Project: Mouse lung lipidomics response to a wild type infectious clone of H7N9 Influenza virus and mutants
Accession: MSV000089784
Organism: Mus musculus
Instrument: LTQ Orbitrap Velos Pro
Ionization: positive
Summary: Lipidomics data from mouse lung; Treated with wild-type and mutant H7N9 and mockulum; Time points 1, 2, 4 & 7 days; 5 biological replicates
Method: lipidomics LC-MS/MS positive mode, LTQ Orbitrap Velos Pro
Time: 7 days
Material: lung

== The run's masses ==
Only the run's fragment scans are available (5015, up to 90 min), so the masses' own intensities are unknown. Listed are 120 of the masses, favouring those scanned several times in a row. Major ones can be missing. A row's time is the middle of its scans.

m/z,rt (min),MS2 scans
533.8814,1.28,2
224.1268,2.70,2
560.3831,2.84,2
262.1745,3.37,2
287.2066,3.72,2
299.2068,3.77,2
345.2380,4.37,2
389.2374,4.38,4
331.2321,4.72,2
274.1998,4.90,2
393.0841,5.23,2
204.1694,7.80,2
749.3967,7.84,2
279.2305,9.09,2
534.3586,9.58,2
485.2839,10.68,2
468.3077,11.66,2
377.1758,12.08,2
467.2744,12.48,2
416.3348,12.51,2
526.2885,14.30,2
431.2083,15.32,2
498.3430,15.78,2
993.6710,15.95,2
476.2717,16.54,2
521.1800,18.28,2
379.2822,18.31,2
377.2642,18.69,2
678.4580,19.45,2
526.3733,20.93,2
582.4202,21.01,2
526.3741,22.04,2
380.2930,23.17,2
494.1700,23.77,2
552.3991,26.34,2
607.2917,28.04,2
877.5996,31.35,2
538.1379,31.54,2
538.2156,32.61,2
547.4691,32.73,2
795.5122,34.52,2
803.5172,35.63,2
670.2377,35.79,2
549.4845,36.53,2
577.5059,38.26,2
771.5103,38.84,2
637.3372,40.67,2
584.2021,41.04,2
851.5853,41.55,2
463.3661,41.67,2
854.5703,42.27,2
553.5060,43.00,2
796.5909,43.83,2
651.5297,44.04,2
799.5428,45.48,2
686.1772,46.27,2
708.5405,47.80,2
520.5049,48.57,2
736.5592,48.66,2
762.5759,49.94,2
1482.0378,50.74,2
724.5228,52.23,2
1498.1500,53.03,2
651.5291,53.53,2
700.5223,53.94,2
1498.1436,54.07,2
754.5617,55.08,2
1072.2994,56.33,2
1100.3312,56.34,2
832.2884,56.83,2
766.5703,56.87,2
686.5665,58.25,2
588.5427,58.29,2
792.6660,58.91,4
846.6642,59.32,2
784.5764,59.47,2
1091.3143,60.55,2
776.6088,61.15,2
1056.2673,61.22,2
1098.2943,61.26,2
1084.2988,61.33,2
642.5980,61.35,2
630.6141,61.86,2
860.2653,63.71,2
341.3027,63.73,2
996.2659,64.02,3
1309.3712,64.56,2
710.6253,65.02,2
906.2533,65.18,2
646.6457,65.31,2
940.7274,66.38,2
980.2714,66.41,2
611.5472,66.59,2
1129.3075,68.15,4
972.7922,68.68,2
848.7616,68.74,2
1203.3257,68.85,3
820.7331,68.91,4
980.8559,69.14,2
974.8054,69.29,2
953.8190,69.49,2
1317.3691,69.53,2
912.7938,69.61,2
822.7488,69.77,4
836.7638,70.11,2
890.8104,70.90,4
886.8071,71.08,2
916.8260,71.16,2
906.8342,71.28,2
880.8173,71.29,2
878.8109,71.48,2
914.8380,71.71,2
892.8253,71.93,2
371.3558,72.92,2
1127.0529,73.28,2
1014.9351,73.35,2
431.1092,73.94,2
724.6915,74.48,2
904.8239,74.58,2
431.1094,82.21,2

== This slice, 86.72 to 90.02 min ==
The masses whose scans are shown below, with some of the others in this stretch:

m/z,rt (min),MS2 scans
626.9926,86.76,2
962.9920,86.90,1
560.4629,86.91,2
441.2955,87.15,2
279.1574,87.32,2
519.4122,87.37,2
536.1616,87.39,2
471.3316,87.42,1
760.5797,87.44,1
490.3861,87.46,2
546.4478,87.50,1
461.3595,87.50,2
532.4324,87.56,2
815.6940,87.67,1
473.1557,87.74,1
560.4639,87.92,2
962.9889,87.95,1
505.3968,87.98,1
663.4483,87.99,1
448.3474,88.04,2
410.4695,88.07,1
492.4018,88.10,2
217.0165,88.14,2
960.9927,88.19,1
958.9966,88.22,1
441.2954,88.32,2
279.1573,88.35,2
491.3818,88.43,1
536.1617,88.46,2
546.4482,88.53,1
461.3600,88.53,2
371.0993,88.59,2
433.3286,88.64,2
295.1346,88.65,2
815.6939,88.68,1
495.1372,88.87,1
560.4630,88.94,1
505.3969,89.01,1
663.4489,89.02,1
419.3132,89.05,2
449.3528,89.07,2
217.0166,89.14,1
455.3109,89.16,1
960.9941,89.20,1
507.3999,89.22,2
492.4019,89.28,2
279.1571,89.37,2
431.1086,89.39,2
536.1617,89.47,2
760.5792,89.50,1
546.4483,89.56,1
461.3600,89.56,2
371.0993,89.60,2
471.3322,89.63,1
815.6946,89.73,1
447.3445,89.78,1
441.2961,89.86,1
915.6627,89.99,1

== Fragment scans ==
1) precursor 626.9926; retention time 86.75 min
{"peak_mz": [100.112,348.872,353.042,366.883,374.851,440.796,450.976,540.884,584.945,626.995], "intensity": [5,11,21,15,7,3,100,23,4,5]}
Reads as inorganic or metal-containing ion. Confidence 0.80.

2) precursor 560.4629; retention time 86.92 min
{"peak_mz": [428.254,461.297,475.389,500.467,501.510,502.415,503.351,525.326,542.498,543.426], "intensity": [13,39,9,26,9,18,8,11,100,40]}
Best ion formula, uncertain: C35H62NO4+. This scan alone may not settle the call.

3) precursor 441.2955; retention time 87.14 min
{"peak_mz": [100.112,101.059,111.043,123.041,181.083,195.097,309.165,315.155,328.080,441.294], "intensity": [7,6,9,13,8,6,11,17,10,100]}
Best ion formula, uncertain: C26H42NaO4+. Confidence 0.66.
Peaks: 441.294 = C26H42NaO4+ precursor; 315.155 = C17H24NaO4+; 195.097 = C9H16NaO3+; 181.083 = C8H14NaO3+; 123.041 = C5H8NaO2+; 111.043 = C6H7O2+; 101.059 = C5H9O2+
Ranked candidates for C26H42O4 [M+Na]+: Diisononyl phthalate, CC(C)CCCCCCOC(=O)c1ccccc1C(=O)OCCCCCCC(C)C: 28%; something else: 72%

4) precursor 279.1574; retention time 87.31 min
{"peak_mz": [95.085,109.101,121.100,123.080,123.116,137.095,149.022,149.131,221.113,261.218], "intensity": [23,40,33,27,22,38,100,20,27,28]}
Composition C16H23O4+; not identified further. Confidence 1.00.
Peaks: 149.131 = C11H17+; 149.022 = C8H5O3+; 137.095 = C9H13O+; 123.116 = C9H15+; 123.080 = C8H11O+; 121.100 = C9H13+; 109.101 = C8H13+; 95.085 = C7H11+

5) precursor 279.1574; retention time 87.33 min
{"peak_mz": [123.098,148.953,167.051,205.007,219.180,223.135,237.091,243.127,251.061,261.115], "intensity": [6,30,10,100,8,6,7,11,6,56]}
Composition C16H23O4+; not identified further. This scan alone may not settle the call. Much of the strong signal is not assigned to this ion.

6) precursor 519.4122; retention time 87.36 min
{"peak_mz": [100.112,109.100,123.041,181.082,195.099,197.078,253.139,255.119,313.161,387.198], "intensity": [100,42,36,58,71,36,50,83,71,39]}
Best ion formula, uncertain: C31H55N2O4+. This scan alone may not settle the call.

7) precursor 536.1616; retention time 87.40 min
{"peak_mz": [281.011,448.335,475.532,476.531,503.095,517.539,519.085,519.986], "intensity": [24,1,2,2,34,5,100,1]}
Reads as siloxane background ion. This scan alone may not settle the call. Confidence 0.93.

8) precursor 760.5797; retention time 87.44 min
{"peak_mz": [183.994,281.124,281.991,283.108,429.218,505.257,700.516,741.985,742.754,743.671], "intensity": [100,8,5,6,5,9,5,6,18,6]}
Likely the lipid PC 34:1 (C42H82NO8P, [M+H]+). Confidence 0.76.
Peaks: 283.108 = C14H20O4P+

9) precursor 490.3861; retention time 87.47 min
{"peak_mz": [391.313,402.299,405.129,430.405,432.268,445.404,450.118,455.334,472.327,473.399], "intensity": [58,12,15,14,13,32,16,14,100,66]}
Best ion formula, uncertain: C30H52NO4+. Much of the strong signal is not assigned to this ion.

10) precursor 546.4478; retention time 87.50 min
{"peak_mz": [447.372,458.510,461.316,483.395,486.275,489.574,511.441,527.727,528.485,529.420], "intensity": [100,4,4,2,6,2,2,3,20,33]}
Best ion formula, uncertain: C34H60NO4+. This scan alone may not settle the call.

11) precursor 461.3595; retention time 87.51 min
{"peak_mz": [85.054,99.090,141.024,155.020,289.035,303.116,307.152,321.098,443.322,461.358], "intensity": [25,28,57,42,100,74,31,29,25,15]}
Composition C29H49O4+; not identified further. This scan alone may not settle the call. Much of the strong signal is not assigned to this ion.

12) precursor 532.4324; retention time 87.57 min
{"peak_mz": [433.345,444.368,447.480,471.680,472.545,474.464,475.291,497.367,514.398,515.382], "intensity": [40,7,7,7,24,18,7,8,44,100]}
Best ion formula, uncertain: C33H58NO4+.

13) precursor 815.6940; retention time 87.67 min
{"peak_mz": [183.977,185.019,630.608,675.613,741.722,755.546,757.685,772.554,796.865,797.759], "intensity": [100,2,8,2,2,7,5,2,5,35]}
Best ion formula, uncertain: C47H96N2O6P+.

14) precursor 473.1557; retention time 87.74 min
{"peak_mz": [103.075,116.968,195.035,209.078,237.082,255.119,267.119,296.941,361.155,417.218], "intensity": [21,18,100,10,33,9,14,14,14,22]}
Small ions: 103.075 C5H11O2+.

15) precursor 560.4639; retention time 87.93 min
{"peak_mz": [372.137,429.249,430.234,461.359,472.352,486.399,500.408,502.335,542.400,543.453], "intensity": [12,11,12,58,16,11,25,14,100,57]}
Best ion formula, uncertain: C35H62NO4+. This scan alone may not settle the call.

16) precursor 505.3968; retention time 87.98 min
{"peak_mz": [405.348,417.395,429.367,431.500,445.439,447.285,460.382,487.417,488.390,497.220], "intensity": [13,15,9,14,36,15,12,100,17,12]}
Best ion formula, uncertain: C30H53N2O4+. This scan alone may not settle the call. Much of the strong signal is not assigned to this ion.

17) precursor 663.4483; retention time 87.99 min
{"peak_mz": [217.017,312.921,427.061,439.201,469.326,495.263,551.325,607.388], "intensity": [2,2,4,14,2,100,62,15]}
[M+H]+ of C42H63O4P, probably Tris(2,4-di-tert-butylphenyl)phosphate, CC(C)(C)c1ccc(OP(=O)(Oc2ccc(C(C)(C)C)cc2C(C)(C)C)Oc2ccc(C(C)(C)C)cc2C(C)(C)C)c(C(C)(C)C)c1. Confidence 0.80. Class: Organic phosphoric acids and derivatives.
Peaks: 607.388 = C38H56O4P+ loss of C4H8; 551.325 = C34H48O4P+; 495.263 = C30H40O4P+; 439.201 = C26H32O4P+
Ranked candidates for C42H63O4P [M+H]+: Tris(2,4-di-tert-butylphenyl)phosphate, CC(C)(C)c1ccc(OP(=O)(Oc2ccc(C(C)(C)C)cc2C(C)(C)C)Oc2ccc(C(C)(C)C)cc2C(C)(C)C)c(C(C)(C)C)c1: 80%; tris(3,5-ditert-butylphenyl) phosphate, CC(C)(C)c1cc(OP(=O)(Oc2cc(C(C)(C)C)cc(C(C)(C)C)c2)Oc2cc(C(C)(C)C)cc(C(C)(C)C)c2)cc(C(C)(C)C)c1: 4%; something else: 16%

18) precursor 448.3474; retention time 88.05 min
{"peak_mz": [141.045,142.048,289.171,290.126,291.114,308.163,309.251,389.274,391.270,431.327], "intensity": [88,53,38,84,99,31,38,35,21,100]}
Losses from the precursor: C3H9N to 389.274. Small ions: 141.045 C9H5N2+.

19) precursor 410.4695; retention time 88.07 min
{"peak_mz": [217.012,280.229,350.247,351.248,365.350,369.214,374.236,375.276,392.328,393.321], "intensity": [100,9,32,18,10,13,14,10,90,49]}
Best ion formula, uncertain: C28H60N+. Much of the strong signal is not assigned to this ion.

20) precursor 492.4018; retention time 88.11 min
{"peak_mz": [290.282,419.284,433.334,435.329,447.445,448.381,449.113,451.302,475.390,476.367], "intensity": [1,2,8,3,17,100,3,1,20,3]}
Best ion formula, uncertain: C30H54NO4+. This scan alone may not settle the call.

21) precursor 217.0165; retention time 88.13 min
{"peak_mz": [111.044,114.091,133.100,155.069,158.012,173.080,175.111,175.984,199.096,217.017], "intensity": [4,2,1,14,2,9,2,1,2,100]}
Small ions: 111.044 C6H7O2+.

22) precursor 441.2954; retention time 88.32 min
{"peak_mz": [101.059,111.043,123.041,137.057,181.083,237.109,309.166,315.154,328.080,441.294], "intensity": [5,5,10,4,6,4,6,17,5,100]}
Best ion formula, uncertain: C26H42NaO4+. Confidence 0.66.
Peaks: 441.294 = C26H42NaO4+ precursor; 315.154 = C17H24NaO4+; 237.109 = C11H18NaO4+; 181.083 = C8H14NaO3+; 137.057 = C6H10NaO2+; 123.041 = C5H8NaO2+; 111.043 = C6H7O2+; 101.059 = C5H9O2+
Ranked candidates for C26H42O4 [M+Na]+: Diisononyl phthalate, CC(C)CCCCCCOC(=O)c1ccccc1C(=O)OCCCCCCC(C)C: 28%; Bis(3,5,5-trimethylhexyl) phthalate, CC(CCOC(=O)c1ccccc1C(=O)OCCC(C)CC(C)(C)C)CC(C)(C)C: 4%; something else: 68%

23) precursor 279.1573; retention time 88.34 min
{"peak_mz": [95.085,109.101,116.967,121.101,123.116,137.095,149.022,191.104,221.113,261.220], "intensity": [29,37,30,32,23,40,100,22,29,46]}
Ion C16H23O4+, likely [M+H]+ of C16H22O4; structure open. Confidence 0.85.
Peaks: 149.022 = C8H5O3+; 137.095 = C9H13O+; 123.116 = C9H15+; 121.101 = C9H13+; 109.101 = C8H13+; 95.085 = C7H11+
Ranked candidates for C16H22O4 [M+H]+: Dibutyl phthalate, CCCCOC(=O)c1ccccc1C(=O)OCCCC: 26%; MEHP, CCCCC(CC)COC(=O)c1ccccc1C(=O)O: 9%; Diisobutyl phthalate, CC(C)COC(=O)c1ccccc1C(=O)OCC(C)C: 8%; Octyl hydrogen phthalate, CCCCCCCCOC(=O)c1ccccc1C(=O)O: 4%; something else: 53%

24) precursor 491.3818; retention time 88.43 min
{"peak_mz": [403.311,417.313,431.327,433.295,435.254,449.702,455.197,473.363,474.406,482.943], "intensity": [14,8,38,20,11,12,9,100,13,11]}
Best ion formula, uncertain: C29H51N2O4+. This scan alone may not settle the call. Much of the strong signal is not assigned to this ion.

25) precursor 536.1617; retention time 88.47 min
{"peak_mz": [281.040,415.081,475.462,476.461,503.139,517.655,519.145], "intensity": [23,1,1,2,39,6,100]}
Reads as siloxane background ion. This scan alone may not settle the call. Confidence 0.93.

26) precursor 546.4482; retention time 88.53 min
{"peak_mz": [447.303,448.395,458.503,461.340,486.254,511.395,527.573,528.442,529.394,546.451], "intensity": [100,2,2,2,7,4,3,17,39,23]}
Best ion formula, uncertain: C34H60NO4+. This scan alone may not settle the call. Much of the strong signal is not assigned to this ion.

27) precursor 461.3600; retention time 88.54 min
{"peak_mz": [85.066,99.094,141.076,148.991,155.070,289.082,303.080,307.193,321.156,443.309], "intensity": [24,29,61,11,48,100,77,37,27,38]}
Composition C29H49O4+; not identified further. This scan alone may not settle the call. Much of the strong signal is not assigned to this ion.

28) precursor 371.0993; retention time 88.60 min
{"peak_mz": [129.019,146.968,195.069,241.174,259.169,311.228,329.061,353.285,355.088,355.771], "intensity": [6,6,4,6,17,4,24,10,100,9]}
Reads as siloxane background ion. This scan alone may not settle the call. Confidence 0.93.

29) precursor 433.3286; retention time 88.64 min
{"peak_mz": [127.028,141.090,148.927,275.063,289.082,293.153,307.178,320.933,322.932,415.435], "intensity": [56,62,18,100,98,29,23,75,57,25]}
Best ion formula, uncertain: C27H45O4+. Much of the strong signal is not assigned to this ion.

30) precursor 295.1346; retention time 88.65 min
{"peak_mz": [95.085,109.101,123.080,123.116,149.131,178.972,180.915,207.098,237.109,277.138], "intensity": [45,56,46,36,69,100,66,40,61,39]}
Small ions: 149.131 C11H17+, 123.116 C9H15+, 123.080 C8H11O+, 109.101 C8H13+, 95.085 C7H11+.

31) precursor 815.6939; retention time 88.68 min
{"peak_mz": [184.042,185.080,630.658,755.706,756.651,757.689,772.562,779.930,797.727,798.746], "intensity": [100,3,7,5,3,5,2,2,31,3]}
A weak lead: SM 42:1;O2, C47H96N2O6P, [M]+. Confidence 0.68.
Peaks: 757.689 = C45H94N2O4P+ loss of C2H2O2

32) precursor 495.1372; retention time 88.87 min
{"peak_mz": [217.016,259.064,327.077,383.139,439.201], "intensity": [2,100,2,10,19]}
Ranked ion formulas (unconfirmed): C20H28N2NaO9S+, score 0.19.

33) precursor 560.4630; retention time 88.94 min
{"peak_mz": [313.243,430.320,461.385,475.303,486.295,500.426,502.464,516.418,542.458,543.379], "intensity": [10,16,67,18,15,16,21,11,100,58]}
Best ion formula, uncertain: C35H62NO4+.

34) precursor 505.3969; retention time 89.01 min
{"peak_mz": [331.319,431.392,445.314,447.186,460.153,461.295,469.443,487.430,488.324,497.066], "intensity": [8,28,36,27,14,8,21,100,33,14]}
Best ion formula, uncertain: C30H53N2O4+. This scan alone may not settle the call. Much of the strong signal is not assigned to this ion.

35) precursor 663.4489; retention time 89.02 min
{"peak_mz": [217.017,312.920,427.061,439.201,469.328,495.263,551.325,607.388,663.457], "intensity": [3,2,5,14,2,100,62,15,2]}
[M+H]+ of C42H63O4P, probably Tris(2,4-di-tert-butylphenyl)phosphate, CC(C)(C)c1ccc(OP(=O)(Oc2ccc(C(C)(C)C)cc2C(C)(C)C)Oc2ccc(C(C)(C)C)cc2C(C)(C)C)c(C(C)(C)C)c1. Confidence 0.80.
Peaks: 663.457 = C42H64O4P+ precursor; 607.388 = C38H56O4P+ loss of C4H8; 551.325 = C34H48O4P+; 495.263 = C30H40O4P+; 439.201 = C26H32O4P+
Ranked candidates for C42H63O4P [M+H]+: Tris(2,4-di-tert-butylphenyl)phosphate, CC(C)(C)c1ccc(OP(=O)(Oc2ccc(C(C)(C)C)cc2C(C)(C)C)Oc2ccc(C(C)(C)C)cc2C(C)(C)C)c(C(C)(C)C)c1: 80%; tris(3,5-ditert-butylphenyl) phosphate, CC(C)(C)c1cc(OP(=O)(Oc2cc(C(C)(C)C)cc(C(C)(C)C)c2)Oc2cc(C(C)(C)C)cc(C(C)(C)C)c2)cc(C(C)(C)C)c1: 4%; something else: 16%

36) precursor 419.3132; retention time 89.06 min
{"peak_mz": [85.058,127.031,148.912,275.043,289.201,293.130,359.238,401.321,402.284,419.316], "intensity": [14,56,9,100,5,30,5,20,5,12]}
Best ion formula, uncertain: C26H43O4+. This scan alone may not settle the call. Much of the strong signal is not assigned to this ion.

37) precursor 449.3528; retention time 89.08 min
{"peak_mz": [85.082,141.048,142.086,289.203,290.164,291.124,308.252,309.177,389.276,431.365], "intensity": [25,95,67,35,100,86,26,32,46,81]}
Small ions: 142.086 C7H12NO2+.

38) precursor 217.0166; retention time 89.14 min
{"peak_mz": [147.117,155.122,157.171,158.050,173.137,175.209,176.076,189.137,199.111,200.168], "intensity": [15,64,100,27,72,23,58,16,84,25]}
No annotation.

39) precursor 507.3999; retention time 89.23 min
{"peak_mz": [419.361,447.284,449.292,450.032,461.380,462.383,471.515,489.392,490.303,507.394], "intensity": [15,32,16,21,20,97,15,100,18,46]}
Best ion formula, uncertain: C31H55O5+. This scan alone may not settle the call. Much of the strong signal is not assigned to this ion.

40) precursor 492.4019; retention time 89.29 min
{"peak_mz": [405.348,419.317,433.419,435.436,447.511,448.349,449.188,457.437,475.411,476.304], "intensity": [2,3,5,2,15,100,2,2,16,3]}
Best ion formula, uncertain: C30H54NO4+. This scan alone may not settle the call. Much of the strong signal is not assigned to this ion.

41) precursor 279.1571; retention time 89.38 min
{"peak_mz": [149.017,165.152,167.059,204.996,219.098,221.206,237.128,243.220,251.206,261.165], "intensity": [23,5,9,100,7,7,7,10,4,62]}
Composition C16H23O4+; not identified further. This scan alone may not settle the call. Much of the strong signal is not assigned to this ion.

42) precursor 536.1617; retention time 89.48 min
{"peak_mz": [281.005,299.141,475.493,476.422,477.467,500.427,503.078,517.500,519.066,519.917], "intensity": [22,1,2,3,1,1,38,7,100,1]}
Reads as siloxane background ion. This scan alone may not settle the call. Confidence 0.93.

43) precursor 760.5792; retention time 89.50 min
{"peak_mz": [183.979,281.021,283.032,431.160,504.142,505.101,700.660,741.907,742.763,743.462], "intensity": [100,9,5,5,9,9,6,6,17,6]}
A weak lead: PC 34:1, C42H82NO8P, [M+H]+. Confidence 0.66.

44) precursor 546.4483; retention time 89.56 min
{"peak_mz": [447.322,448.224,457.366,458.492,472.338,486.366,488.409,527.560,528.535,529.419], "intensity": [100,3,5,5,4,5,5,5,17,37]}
Best ion formula, uncertain: C34H60NO4+. Much of the strong signal is not assigned to this ion.

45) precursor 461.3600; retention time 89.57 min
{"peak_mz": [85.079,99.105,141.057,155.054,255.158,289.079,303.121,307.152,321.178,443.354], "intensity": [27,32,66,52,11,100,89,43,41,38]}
Composition C29H49O4+; not identified further. This scan alone may not settle the call. Much of the strong signal is not assigned to this ion.

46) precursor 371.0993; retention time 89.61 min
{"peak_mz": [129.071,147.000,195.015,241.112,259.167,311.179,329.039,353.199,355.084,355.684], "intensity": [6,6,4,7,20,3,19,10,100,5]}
Reads as siloxane background ion. This scan alone may not settle the call. Confidence 0.93.

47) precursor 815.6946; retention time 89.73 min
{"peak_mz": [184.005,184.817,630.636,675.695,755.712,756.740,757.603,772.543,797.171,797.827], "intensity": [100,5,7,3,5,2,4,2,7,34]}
Best ion formula, uncertain: C47H96N2O6P+.

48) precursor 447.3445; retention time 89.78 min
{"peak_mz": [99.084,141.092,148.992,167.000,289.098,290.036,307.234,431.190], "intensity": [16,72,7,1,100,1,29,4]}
Best ion formula, uncertain: C28H47O4+. This scan alone may not settle the call. Much of the strong signal is not assigned to this ion.

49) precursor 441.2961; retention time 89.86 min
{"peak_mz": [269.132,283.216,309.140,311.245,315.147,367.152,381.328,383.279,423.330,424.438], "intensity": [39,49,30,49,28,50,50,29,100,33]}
Best ion formula, uncertain: C26H42NaO4+. This ion alone may not settle the call. Much of the strong signal is not assigned to this ion.

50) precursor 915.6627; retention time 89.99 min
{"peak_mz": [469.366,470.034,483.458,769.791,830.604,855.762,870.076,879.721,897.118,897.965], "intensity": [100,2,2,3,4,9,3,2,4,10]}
Best ion formula, uncertain: C56H92NaO8+. Confidence 0.54.
Peaks: 469.366 = C31H49O3+

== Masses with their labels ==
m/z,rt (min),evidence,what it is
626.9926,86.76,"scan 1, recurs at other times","probably an inorganic or metal-containing ion (perhaps background, or a peak's tail)"
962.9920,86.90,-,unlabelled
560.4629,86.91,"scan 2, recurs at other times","tentatively C35H62NO4+ (perhaps background, or a peak's tail)"
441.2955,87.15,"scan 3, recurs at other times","tentatively C26H42NaO4+ (perhaps background, or a peak's tail)"
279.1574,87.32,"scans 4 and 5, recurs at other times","C16H23O4+ (perhaps background, or a peak's tail)"
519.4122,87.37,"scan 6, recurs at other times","tentatively C31H55N2O4+ (perhaps background, or a peak's tail)"
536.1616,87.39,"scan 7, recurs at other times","probably a siloxane background ion (perhaps background, or a peak's tail)"
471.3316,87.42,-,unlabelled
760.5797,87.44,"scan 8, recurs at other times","likely PC 34:1, C42H82NO8P [M+H]+ (perhaps background, or a peak's tail)"
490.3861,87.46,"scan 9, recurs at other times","tentatively C30H52NO4+ (the spectrum may be mixed) (perhaps background, or a peak's tail)"
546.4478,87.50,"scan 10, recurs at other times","tentatively C34H60NO4+ (perhaps background, or a peak's tail)"
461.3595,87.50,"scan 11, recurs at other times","probably C29H49O4+ (the spectrum may be mixed) (perhaps background, or a peak's tail)"
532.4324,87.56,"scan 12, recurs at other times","tentatively C33H58NO4+ (perhaps background, or a peak's tail)"
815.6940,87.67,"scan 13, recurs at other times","tentatively C47H96N2O6P+ (perhaps background, or a peak's tail)"
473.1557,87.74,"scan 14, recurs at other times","unlabelled (perhaps background, or a peak's tail)"
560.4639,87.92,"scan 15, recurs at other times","tentatively C35H62NO4+ (perhaps background, or a peak's tail)"
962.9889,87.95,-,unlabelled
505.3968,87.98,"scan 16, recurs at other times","tentatively C30H53N2O4+ (the spectrum may be mixed) (perhaps background, or a peak's tail)"
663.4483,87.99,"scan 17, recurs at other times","likely Tris(2,4-di-tert-butylphenyl)phosphate, C42H63O4P [M+H]+, usually a lab contaminant (perhaps background, or a peak's tail)"
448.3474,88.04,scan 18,unlabelled
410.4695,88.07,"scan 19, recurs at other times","tentatively C28H60N+ (the spectrum may be mixed) (perhaps background, or a peak's tail)"
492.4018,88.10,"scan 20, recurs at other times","tentatively C30H54NO4+ (perhaps background, or a peak's tail)"
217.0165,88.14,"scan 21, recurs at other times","unlabelled (perhaps background, or a peak's tail)"
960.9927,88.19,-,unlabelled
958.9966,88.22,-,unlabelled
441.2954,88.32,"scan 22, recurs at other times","tentatively C26H42NaO4+ (perhaps background, or a peak's tail)"
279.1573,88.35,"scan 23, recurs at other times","probably C16H22O4 [M+H]+ (perhaps background, or a peak's tail)"
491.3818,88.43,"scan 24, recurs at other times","tentatively C29H51N2O4+ (the spectrum may be mixed) (perhaps background, or a peak's tail)"
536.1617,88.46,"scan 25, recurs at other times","probably a siloxane background ion (perhaps background, or a peak's tail)"
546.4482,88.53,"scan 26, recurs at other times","tentatively C34H60NO4+ (the spectrum may be mixed) (perhaps background, or a peak's tail)"
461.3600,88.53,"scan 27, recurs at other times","probably C29H49O4+ (the spectrum may be mixed) (perhaps background, or a peak's tail)"
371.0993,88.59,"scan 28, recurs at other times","probably a siloxane background ion (perhaps background, or a peak's tail)"
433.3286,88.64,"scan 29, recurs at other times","tentatively C27H45O4+ (the spectrum may be mixed) (perhaps background, or a peak's tail)"
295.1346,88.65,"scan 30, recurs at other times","unlabelled (perhaps background, or a peak's tail)"
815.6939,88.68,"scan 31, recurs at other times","tentatively SM 42:1;O2, C47H96N2O6P [M]+ (perhaps background, or a peak's tail)"
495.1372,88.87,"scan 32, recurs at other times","unlabelled (perhaps background, or a peak's tail)"
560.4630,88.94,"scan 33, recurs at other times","tentatively C35H62NO4+ (perhaps background, or a peak's tail)"
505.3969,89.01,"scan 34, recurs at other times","tentatively C30H53N2O4+ (the spectrum may be mixed) (perhaps background, or a peak's tail)"
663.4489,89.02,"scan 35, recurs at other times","likely Tris(2,4-di-tert-butylphenyl)phosphate, C42H63O4P [M+H]+, usually a lab contaminant (perhaps background, or a peak's tail)"
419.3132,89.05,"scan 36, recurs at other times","tentatively C26H43O4+ (the spectrum may be mixed) (perhaps background, or a peak's tail)"
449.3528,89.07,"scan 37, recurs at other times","unlabelled (perhaps background, or a peak's tail)"
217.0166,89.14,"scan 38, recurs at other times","unlabelled (perhaps background, or a peak's tail)"
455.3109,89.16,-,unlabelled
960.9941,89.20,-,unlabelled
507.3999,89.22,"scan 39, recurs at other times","tentatively C31H55O5+ (the spectrum may be mixed) (perhaps background, or a peak's tail)"
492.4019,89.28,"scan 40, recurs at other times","tentatively C30H54NO4+ (the spectrum may be mixed) (perhaps background, or a peak's tail)"
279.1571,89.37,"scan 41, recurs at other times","probably C16H23O4+ (the spectrum may be mixed) (perhaps background, or a peak's tail)"
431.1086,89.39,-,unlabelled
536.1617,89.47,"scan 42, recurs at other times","probably a siloxane background ion (perhaps background, or a peak's tail)"
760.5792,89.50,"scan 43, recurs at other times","tentatively PC 34:1, C42H82NO8P [M+H]+ (perhaps background, or a peak's tail)"
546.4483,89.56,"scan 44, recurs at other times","tentatively C34H60NO4+ (the spectrum may be mixed) (perhaps background, or a peak's tail)"
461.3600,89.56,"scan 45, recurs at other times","probably C29H49O4+ (the spectrum may be mixed) (perhaps background, or a peak's tail)"
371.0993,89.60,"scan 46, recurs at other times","probably a siloxane background ion (perhaps background, or a peak's tail)"
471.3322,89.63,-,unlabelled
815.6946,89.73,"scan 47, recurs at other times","tentatively C47H96N2O6P+ (perhaps background, or a peak's tail)"
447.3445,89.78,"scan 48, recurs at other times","tentatively C28H47O4+ (the spectrum may be mixed) (perhaps background, or a peak's tail)"
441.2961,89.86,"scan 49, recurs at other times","tentatively C26H42NaO4+ (the spectrum may be mixed) (perhaps background, or a peak's tail)"
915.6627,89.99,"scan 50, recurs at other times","tentatively C56H92NaO8+ (perhaps background, or a peak's tail)"